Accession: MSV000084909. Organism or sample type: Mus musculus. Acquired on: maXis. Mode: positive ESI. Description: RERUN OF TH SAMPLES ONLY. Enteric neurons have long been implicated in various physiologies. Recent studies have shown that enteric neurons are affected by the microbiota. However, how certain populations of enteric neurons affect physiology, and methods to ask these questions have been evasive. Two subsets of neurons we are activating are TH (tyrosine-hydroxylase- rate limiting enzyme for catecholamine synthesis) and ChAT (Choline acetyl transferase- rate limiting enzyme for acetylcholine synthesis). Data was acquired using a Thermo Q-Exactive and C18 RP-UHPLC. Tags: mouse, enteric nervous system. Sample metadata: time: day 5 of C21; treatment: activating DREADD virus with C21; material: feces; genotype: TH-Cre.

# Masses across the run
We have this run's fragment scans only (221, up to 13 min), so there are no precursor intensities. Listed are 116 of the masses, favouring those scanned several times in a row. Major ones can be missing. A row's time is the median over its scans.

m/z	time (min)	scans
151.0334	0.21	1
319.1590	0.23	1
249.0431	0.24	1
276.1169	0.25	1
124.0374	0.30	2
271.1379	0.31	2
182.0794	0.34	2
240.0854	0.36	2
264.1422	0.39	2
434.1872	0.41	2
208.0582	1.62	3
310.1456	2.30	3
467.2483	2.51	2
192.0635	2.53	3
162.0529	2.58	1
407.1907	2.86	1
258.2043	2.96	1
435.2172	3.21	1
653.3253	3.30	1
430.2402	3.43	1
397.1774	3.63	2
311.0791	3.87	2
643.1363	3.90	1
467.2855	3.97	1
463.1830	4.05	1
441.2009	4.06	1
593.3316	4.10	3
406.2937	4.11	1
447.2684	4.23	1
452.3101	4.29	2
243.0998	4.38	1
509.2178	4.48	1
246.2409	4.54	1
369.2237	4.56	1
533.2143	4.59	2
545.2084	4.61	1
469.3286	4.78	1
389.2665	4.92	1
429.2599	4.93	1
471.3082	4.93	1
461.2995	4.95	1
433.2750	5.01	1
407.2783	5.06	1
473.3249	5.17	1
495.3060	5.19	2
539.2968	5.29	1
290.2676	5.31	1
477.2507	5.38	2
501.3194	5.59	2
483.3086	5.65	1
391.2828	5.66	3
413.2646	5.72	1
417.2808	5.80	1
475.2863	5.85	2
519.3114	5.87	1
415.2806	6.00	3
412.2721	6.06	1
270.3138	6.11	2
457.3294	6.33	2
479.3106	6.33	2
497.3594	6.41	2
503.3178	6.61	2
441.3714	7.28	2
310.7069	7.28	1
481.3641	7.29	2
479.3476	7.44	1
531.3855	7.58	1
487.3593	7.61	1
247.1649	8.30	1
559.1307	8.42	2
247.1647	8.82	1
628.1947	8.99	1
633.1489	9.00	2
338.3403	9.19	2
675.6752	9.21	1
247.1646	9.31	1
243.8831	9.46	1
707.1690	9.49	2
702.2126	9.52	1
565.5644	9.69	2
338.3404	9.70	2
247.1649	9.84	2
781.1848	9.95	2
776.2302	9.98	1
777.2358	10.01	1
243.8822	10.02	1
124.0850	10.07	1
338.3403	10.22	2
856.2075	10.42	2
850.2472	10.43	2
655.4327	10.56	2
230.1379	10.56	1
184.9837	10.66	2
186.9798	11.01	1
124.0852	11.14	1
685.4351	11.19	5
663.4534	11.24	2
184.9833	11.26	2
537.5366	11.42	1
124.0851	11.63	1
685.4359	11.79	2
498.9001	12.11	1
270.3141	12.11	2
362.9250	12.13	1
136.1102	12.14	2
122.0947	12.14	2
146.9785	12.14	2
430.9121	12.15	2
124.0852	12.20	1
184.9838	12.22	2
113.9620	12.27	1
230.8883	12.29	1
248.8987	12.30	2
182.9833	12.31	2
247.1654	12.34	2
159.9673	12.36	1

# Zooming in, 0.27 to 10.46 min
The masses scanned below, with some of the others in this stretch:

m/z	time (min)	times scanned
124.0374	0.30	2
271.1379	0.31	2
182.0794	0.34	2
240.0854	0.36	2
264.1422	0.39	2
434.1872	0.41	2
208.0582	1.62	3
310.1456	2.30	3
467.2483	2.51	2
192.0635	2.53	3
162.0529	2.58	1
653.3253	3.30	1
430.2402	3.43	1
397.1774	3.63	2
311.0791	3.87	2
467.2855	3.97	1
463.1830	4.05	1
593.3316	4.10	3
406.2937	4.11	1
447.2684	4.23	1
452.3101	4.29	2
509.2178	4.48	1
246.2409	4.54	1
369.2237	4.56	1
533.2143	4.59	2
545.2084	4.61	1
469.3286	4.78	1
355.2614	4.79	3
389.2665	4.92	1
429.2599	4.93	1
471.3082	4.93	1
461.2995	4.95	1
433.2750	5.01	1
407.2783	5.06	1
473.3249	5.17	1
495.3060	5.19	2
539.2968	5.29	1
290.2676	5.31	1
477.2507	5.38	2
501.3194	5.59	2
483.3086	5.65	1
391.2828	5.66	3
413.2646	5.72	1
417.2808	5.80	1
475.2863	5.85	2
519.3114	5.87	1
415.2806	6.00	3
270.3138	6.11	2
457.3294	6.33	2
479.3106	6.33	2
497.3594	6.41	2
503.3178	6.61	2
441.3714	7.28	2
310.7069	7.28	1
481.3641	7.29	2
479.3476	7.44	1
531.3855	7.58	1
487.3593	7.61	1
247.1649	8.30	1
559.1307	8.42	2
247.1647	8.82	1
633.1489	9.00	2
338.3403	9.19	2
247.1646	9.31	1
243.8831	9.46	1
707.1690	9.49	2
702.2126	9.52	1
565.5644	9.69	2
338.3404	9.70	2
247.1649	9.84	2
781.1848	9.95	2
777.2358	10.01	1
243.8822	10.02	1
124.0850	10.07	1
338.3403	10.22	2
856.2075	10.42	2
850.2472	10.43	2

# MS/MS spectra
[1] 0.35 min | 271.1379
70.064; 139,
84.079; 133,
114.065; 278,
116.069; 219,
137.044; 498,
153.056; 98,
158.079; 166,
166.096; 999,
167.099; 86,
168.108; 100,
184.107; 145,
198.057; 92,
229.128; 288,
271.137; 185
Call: Likely formula C11H18N4O4 ([M+H]+, ion C11H19N4O4+). Confidence 0.92.
Peak formulas, by exact mass: 70.064 C4H8N+; 84.079 C5H10N+ (C6H9N3O4 lost); 114.065 C4H8N3O+ (C7H11NO3 lost); 116.069 C5H10NO2+ (C6H9N3O2 lost); 137.044 C5H5N4O+ (C6H14O3 lost); 166.096 C8H12N3O+ (C3H7NO3 lost); 229.128 C9H17N4O3+ (C2H2O lost); 271.137 C11H19N4O4+ precursor
Possible structures for C11H18N4O4 [M+H]+ (probability): CC(=O)NC(CCCNc1nc(O)c(C)[nH]1)C(=O)O, p=50%; something else, p=50%

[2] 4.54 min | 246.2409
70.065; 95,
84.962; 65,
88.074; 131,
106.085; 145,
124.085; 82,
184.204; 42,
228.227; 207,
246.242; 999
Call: Composition C14H32NO2+; not identified further. Confidence 1.00.
Peak formulas, by exact mass: 184.204 C12H26N+ (C2H6O2 lost); 246.242 C14H32NO2+ precursor

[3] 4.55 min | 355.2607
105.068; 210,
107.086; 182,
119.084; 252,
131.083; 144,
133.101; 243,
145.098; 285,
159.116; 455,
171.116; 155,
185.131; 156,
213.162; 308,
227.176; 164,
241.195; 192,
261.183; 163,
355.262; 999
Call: Likely formula C24H38O4 ([M+H-2H2O]+, ion C24H35O2+). Confidence 0.90. Likely class: Steroids and steroid derivatives.
Peak formulas, by exact mass: 105.068 C8H9+; 119.084 C9H11+; 131.083 C10H11+; 133.101 C10H13+; 159.116 C12H15+ (C12H20O2 lost); 171.116 C13H15+ (C11H20O2 lost); 185.131 C14H17+ (C10H18O2 lost); 213.162 C16H21+ (C8H14O2 lost); 227.176 C17H23+ (C7H12O2 lost); 261.183 C17H25O2+ (C7H10 lost); 355.262 C24H35O2+ precursor

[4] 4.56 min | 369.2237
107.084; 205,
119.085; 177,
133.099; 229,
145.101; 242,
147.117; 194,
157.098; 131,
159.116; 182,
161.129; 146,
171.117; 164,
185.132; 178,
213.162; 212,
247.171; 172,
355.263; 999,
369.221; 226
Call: By mass alone: 159.116 C12H15+, 147.117 C11H15+, 145.101 C11H13+, 119.085 C9H11+, 107.084 C8H11+. Formula: undetermined. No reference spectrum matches.

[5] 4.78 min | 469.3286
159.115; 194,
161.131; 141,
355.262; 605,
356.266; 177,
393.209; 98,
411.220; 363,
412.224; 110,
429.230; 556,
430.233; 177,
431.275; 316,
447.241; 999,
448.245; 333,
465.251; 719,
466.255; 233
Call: By mass alone: 161.131 C12H17+, 159.115 C12H15+. Formula: undetermined. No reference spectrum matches.

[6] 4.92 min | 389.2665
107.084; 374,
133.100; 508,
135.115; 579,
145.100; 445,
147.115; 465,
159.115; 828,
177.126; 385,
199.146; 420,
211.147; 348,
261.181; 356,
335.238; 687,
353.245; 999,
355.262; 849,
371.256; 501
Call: Composition C24H37O4+; not identified further. Confidence 1.00.
Peak formulas, by exact mass: 107.084 C8H11+; 133.100 C10H13+; 135.115 C10H15+; 145.100 C11H13+; 147.115 C11H15+; 159.115 C12H15+; 177.126 C12H17O+; 199.146 C15H19+ (C9H18O4 lost); 211.147 C16H19+ (C8H18O4 lost); 261.181 C17H25O2+ (C7H12O2 lost); 353.245 C24H33O2+ (2 H2O lost); 371.256 C24H35O3+ (H2O lost)

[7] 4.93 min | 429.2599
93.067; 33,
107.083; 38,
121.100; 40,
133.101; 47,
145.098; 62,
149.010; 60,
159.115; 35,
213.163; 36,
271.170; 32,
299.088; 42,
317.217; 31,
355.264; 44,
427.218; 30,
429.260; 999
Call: Ion formula probably C24H38NaO5+. This scan alone may not settle the call. Confidence 0.81.
Peak formulas, by exact mass: 121.100 C9H13+; 133.101 C10H13+; 159.115 C12H15+; 213.163 C16H21+; 429.260 C24H38NaO5+ precursor

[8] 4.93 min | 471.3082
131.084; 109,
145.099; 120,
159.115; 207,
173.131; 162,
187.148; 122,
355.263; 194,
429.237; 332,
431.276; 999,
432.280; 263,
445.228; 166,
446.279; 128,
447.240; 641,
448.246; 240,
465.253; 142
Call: Ion formula probably C29H43O5+. This scan alone may not settle the call.

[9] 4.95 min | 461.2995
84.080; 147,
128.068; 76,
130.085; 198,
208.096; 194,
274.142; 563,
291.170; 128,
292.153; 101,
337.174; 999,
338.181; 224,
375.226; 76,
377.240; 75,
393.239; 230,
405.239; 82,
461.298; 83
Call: Likely formula C26H40N2O5 ([M+H]+, ion C26H41N2O5+). Confidence 0.85.
Peak formulas, by exact mass: 84.080 C5H10N+; 128.068 C6H10NO2+; 130.085 C6H12NO2+; 208.096 C11H14NO3+; 274.142 C16H20NO3+ (C10H21NO2 lost); 292.153 C16H22NO4+ (C10H19NO lost); 337.174 C17H25N2O5+ (C9H16 lost); 338.181 C17H26N2O5+•; 377.240 C21H33N2O4+ (C5H8O lost); 461.298 C26H41N2O5+ precursor

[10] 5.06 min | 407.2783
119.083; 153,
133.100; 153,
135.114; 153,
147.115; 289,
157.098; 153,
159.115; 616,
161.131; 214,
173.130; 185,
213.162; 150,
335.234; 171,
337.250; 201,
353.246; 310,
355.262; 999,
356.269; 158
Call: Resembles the [M+H-2H2O]+ spectrum of 3a,4b,7a-trihydroxy-5b-cholanoic acid (CC(CCC(=O)O)C1CCC2C3C(O)CC4C(O)C(O)CCC4(C)C3CCC12C, m/z 373.2737); the precursor differs by +H2O2. Ion formula C24H39O5+. Probably two hydroxyls across a double bond; the site is not known. The link is tentative.
Peak formulas, by exact mass: 133.100 C10H13+; 135.114 C10H15+; 147.115 C11H15+; 157.098 C12H13+; 159.115 C12H15+; 161.131 C12H17+; 173.130 C13H17+; 213.162 C16H21+ (C8H18O5 lost); 353.246 C24H33O2+ (3 H2O lost)

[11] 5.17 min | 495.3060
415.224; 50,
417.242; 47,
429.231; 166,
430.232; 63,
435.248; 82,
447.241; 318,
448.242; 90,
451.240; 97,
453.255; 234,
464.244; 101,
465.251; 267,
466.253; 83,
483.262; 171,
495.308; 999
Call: Precursor loses C3H6 to 453.255. Formula: undetermined. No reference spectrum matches.

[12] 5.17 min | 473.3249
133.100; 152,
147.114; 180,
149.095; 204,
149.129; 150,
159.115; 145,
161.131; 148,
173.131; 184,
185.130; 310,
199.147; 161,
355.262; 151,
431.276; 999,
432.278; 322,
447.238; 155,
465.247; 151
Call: Ion formula probably C29H45O5+. Confidence 0.54.
Peak formulas, by exact mass: 133.100 C10H13+; 147.114 C11H15+; 149.095 C10H13O+; 159.115 C12H15+; 161.131 C12H17+; 173.131 C13H17+; 185.130 C14H17+; 199.147 C15H19+; 355.262 C24H35O2+ (C5H10O3 lost); 431.276 C26H39O5+ (C3H6 lost)

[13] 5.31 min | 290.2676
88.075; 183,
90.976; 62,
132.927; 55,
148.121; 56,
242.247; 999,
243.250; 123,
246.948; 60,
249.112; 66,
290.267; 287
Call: Ion formula probably C16H36NO3+. The call may need more than this one scan. Confidence 0.53.
Peak formulas, by exact mass: 88.075 C4H10NO+; 242.247 C15H32NO+ (CH4O2 lost); 290.267 C16H36NO3+ precursor
Possible structures for C16H35NO3 [M+H]+ (probability): 2-[decyl-[2-(2-hydroxyethoxy)ethyl]amino]ethanol, CCCCCCCCCCN(CCO)CCOCCO, p=33%; something else, p=67%

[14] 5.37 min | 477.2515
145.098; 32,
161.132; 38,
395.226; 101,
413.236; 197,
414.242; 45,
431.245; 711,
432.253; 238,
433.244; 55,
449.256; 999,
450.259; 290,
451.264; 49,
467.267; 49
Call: Precursor loses CO to 449.256, CH2O2 to 431.245, CH2O2 + H2O to 413.236. Formula: undetermined. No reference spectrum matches.

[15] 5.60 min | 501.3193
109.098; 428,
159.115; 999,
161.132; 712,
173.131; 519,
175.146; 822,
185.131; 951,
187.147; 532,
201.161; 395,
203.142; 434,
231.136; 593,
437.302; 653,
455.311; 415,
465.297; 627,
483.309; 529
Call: Composition C30H45O6+; not identified further. Confidence 1.00.
Peak formulas, by exact mass: 159.115 C12H15+; 161.132 C12H17+; 173.131 C13H17+; 175.146 C13H19+; 185.131 C14H17+; 187.147 C14H19+; 201.161 C15H21+; 203.142 C14H19O+; 231.136 C15H19O2+; 437.302 C29H41O3+ (CH2O2 + H2O lost); 455.311 C29H43O4+ (CH2O2 lost); 465.297 C30H41O4+ (2 H2O lost); 483.309 C30H43O5+ (H2O lost)

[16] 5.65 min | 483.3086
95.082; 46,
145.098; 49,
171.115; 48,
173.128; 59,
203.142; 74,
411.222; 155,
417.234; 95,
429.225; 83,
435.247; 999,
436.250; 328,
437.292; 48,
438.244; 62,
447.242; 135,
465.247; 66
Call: Composition C30H43O5+; not identified further. Another ion of the same compound would help confirm this. Confidence 0.94.
Peak formulas, by exact mass: 171.115 C13H15+; 203.142 C14H19O+; 435.247 C28H35O4+

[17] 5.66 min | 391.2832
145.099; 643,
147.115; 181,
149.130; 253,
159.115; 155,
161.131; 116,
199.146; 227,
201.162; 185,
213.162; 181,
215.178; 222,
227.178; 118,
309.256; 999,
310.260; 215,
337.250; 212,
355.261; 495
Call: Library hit: 12-Ketolithocholic acid; C24H38O4; [M+H]+; CC(CCC(=O)O)C1CCC2C3CCC4CC(O)CCC4(C)C3CC(=O)C12C.
Peak formulas, by exact mass: 145.099 C11H13+; 147.115 C11H15+; 149.130 C11H17+; 159.115 C12H15+; 161.131 C12H17+; 199.146 C15H19+ (C9H20O4 lost); 201.162 C15H21+ (C9H18O4 lost); 213.162 C16H21+ (C8H18O4 lost); 215.178 C16H23+ (C8H16O4 lost); 227.178 C17H23+ (C7H16O4 lost); 309.256 C23H33+; 337.250 C24H33O+ (3 H2O lost); 355.261 C24H35O2+ (2 H2O lost)

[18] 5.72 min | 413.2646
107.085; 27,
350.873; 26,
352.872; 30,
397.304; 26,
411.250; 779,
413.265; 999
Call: Comes out with scan 17, and the two masses fit one molecule, C24H38O4, as [M+H]+ there and [M+Na]+ here. The ion is then C24H38NaO4+.

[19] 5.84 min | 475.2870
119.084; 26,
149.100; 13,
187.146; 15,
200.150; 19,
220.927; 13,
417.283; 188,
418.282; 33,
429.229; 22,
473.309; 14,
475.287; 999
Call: Likely formula C22H44O9 ([M+Na]+, ion C22H44NaO9+). This scan alone may not settle the call. Confidence 0.76.
Peak formulas, by exact mass: 119.084 C9H11+; 187.146 C14H19+; 417.283 C22H41O7+; 475.287 C22H44NaO9+ precursor
Possible structures for C22H44O9 [M+Na]+ (probability): CCCCCCCCOCCOCCOCCOCCOCCOCCOCC(=O)O, p=33%; something else, p=67%

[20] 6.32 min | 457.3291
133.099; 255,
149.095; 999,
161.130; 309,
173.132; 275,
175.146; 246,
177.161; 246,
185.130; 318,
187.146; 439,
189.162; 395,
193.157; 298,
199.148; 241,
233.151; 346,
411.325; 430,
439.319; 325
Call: Likely formula C29H44O4 ([M+H]+, ion C29H45O4+). Confidence 0.85.
Peak formulas, by exact mass: 133.099 C10H13+; 149.095 C10H13O+; 161.130 C12H17+; 175.146 C13H19+; 177.161 C13H21+; 185.130 C14H17+; 187.146 C14H19+; 189.162 C14H21+; 193.157 C13H21O+; 233.151 C15H21O2+; 439.319 C29H43O3+ (H2O lost)
Possible structures for C29H44O4 [M+H]+ (probability): 30-Norhederagenin, C=C1CCC2(C(=O)O)CCC3(C)C(=CCC4C5(C)CCC(O)C(C)(CO)C5CCC43C)C2C1, p=11%; CC(C)=CCCC1=C2C(CC3(C)C2CC(O)C2C4(C)CCC(O)C(C)C4CCC23C)OC1=O, p=4%; something else, p=85%

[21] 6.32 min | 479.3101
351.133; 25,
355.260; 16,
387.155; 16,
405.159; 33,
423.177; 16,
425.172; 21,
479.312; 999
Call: Comes out with scan 20, and together they fit one molecule, C29H44O4, as [M+H]+ there and [M+Na]+ here. So this ion is probably C29H44NaO4+.

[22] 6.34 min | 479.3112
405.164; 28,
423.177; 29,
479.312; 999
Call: Comes out with scan 20, and the two masses fit one molecule, C29H44O4, as [M+H]+ there and [M+Na]+ here. So this ion is probably C29H44NaO4+.

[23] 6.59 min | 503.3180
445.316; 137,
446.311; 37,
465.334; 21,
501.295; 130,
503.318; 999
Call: Ion formula probably C24H48NaO9+. This scan alone may not settle the call.

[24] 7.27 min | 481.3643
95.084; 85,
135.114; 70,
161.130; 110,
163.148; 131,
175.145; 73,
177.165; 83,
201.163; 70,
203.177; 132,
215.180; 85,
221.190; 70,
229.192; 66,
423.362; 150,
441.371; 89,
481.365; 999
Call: By mass alone: 95.084 C7H11+. Formula: undetermined. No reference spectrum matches.

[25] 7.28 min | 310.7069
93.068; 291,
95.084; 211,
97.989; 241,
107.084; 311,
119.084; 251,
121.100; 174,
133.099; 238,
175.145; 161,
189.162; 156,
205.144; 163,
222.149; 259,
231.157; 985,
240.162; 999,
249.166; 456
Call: By mass alone: 95.084 C7H11+. Formula: undetermined. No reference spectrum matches.

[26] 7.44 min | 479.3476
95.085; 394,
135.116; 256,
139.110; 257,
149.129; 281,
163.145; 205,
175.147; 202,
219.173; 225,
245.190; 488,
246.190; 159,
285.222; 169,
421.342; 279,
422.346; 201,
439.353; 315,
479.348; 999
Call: By mass alone: 135.116 C10H15+, 95.085 C7H11+. Formula: undetermined. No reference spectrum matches.

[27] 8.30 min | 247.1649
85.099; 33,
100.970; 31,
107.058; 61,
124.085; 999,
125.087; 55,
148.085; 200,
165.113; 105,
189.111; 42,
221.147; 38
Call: Ion formula probably C12H19N6+. Confidence 0.74.
Peak formulas, by exact mass: 107.058 C6H7N2+ (C6H12N4 lost); 124.085 C6H10N3+ (C6H9N3 lost); 148.085 C8H10N3+ (C4H9N3 lost); 165.113 C8H13N4+ (C4H6N2 lost); 189.111 C10H13N4+ (C2H6N2 lost)

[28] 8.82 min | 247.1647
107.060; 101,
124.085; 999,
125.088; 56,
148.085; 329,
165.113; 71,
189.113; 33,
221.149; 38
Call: Ion formula probably C12H19N6+. Confidence 0.74.
Peak formulas, by exact mass: 107.060 C6H7N2+ (C6H12N4 lost); 124.085 C6H10N3+ (C6H9N3 lost); 148.085 C8H10N3+ (C4H9N3 lost)

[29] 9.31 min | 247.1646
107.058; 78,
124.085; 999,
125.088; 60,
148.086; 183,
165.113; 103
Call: Ion formula probably C12H19N6+. Confidence 0.74.
Peak formulas, by exact mass: 124.085 C6H10N3+ (C6H9N3 lost); 148.086 C8H10N3+ (C4H9N3 lost); 165.113 C8H13N4+ (C4H6N2 lost)

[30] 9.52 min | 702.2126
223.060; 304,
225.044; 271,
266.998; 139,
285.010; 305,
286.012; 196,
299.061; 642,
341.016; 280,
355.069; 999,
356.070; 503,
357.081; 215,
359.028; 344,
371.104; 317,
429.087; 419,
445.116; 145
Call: Likely siloxane background ion. Confidence 0.95.

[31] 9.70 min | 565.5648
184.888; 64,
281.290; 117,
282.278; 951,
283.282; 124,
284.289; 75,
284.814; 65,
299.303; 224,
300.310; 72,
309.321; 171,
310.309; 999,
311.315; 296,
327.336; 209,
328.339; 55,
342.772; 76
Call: Likely N-[2-(hexadecanoylamino)ethyl]octadecanamide, CCCCCCCCCCCCCCCCCC(=O)NCCNC(=O)CCCCCCCCCCCCCCC or a close isomer (C36H72N2O2, [M+H]+). Confidence 0.73. Likely class: Fatty Acyls.
Peak formulas, by exact mass: 281.290 C18H37N2+; 282.278 C18H36NO+; 299.303 C18H39N2O+; 309.321 C20H41N2+; 310.309 C20H40NO+; 327.336 C20H43N2O+

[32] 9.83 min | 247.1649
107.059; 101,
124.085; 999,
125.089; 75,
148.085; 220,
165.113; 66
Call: Ion formula probably C12H19N6+. Confidence 0.74.
Peak formulas, by exact mass: 107.059 C6H7N2+ (C6H12N4 lost); 124.085 C6H10N3+ (C6H9N3 lost); 148.085 C8H10N3+ (C4H9N3 lost); 165.113 C8H13N4+ (C4H6N2 lost)

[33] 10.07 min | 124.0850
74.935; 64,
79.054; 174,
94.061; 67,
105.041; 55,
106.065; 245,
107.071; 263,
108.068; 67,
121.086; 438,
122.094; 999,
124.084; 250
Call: By mass alone: 79.054 C6H7+. Formula: undetermined. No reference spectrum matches.

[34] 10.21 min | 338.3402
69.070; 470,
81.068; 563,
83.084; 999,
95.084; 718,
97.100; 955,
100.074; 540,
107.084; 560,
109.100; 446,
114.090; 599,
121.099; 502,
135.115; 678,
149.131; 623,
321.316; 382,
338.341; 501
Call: Likely formula C22H43NO ([M+H]+, ion C22H44NO+). Confidence 0.96. Likely class: Fatty Acyls.
Peak formulas, by exact mass: 69.070 C5H9+; 81.068 C6H9+; 83.084 C6H11+; 95.084 C7H11+; 97.100 C7H13+; 100.074 C5H10NO+; 107.084 C8H11+; 109.100 C8H13+; 114.090 C6H12NO+; 135.115 C10H15+; 149.131 C11H17+; 338.341 C22H44NO+ precursor

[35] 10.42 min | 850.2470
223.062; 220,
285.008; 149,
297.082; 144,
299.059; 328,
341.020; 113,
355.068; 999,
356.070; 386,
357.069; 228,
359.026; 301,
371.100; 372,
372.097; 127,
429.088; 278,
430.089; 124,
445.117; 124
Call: Likely siloxane background ion. Confidence 0.95.

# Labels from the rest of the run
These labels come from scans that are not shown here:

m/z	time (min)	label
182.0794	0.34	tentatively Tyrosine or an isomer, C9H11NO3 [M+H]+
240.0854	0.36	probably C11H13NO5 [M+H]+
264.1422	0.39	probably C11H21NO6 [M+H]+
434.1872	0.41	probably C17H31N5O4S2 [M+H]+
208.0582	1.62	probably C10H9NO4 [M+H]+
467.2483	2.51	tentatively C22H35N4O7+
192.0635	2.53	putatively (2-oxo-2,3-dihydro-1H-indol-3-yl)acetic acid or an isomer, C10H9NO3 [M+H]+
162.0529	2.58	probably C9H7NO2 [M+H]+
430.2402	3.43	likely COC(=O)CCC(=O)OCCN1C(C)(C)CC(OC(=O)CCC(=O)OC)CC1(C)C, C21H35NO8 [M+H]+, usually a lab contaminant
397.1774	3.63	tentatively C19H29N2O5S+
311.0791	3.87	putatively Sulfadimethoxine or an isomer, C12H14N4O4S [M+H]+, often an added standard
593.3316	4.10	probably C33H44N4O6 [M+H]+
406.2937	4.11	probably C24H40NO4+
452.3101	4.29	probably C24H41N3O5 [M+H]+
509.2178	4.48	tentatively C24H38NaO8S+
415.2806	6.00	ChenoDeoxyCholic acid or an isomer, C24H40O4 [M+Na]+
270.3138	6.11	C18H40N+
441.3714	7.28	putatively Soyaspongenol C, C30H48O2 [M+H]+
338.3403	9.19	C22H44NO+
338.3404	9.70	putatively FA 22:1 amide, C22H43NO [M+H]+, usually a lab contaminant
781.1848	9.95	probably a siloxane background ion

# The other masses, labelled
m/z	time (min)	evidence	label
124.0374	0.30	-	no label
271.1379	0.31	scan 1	probably C11H18N4O4 [M+H]+
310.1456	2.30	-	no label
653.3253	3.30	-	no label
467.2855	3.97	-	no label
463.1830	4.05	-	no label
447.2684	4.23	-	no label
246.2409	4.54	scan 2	C14H32NO2+
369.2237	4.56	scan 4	no label
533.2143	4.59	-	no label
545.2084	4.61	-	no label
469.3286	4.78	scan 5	no label
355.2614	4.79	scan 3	probably C24H38O4 [M+H-2H2O]+
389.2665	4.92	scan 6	C24H37O4+
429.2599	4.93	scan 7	tentatively C24H38NaO5+
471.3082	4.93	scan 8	tentatively C29H43O5+
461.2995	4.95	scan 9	probably C26H40N2O5 [M+H]+
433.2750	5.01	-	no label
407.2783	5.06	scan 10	C24H39O5+
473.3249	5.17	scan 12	tentatively C29H45O5+
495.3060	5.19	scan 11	no label
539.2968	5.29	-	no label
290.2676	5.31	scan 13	tentatively C16H36NO3+
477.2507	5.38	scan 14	no label
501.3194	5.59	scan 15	C30H45O6+
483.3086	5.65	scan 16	probably C30H43O5+
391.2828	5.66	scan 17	putatively 12-Ketolithocholic acid, C24H38O4 [M+H]+
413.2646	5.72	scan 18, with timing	probably [M+Na]+ of the molecule that gives 391.2828 (putatively 12-Ketolithocholic acid)
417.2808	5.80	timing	probably [M+H-2H2O]+ of the molecule that gives 475.2863 (C22H44O9)
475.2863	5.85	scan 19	probably C22H44O9 [M+Na]+
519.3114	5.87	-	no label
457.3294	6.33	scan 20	probably C29H44O4 [M+H]+
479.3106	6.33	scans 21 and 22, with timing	probably [M+Na]+ of the molecule that gives 457.3294 (C29H44O4)
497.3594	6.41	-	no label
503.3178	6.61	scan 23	tentatively C24H48NaO9+
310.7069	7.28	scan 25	no label
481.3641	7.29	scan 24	no label
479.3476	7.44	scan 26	no label
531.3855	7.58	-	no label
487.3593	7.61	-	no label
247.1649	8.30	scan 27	tentatively C12H19N6+
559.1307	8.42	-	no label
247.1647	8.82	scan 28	tentatively C12H19N6+
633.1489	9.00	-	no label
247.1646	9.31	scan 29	tentatively C12H19N6+
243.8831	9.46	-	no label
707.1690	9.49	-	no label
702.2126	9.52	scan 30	probably a siloxane background ion
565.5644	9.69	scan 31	likely N-[2-(hexadecanoylamino)ethyl]octadecanamide or an isomer, C36H72N2O2 [M+H]+, usually a lab contaminant
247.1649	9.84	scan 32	tentatively C12H19N6+
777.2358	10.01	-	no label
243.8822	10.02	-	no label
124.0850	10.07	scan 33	no label
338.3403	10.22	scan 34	probably C22H43NO [M+H]+
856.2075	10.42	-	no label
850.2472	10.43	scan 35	probably a siloxane background ion

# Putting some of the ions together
- At 5.66 min, 2 masses probably come from one molecule, putatively 12-Ketolithocholic acid (C24H38O4): 391.2828 [M+H]+ and 413.2646 [M+Na]+.
- At 5.85 min, 2 masses probably come from one molecule, C22H44O9: 475.2863 [M+Na]+ and 417.2808 [M+H-2H2O]+.
- At 6.33 min, 2 masses probably come from one molecule, C29H44O4: 457.3294 [M+H]+ and 479.3106 [M+Na]+.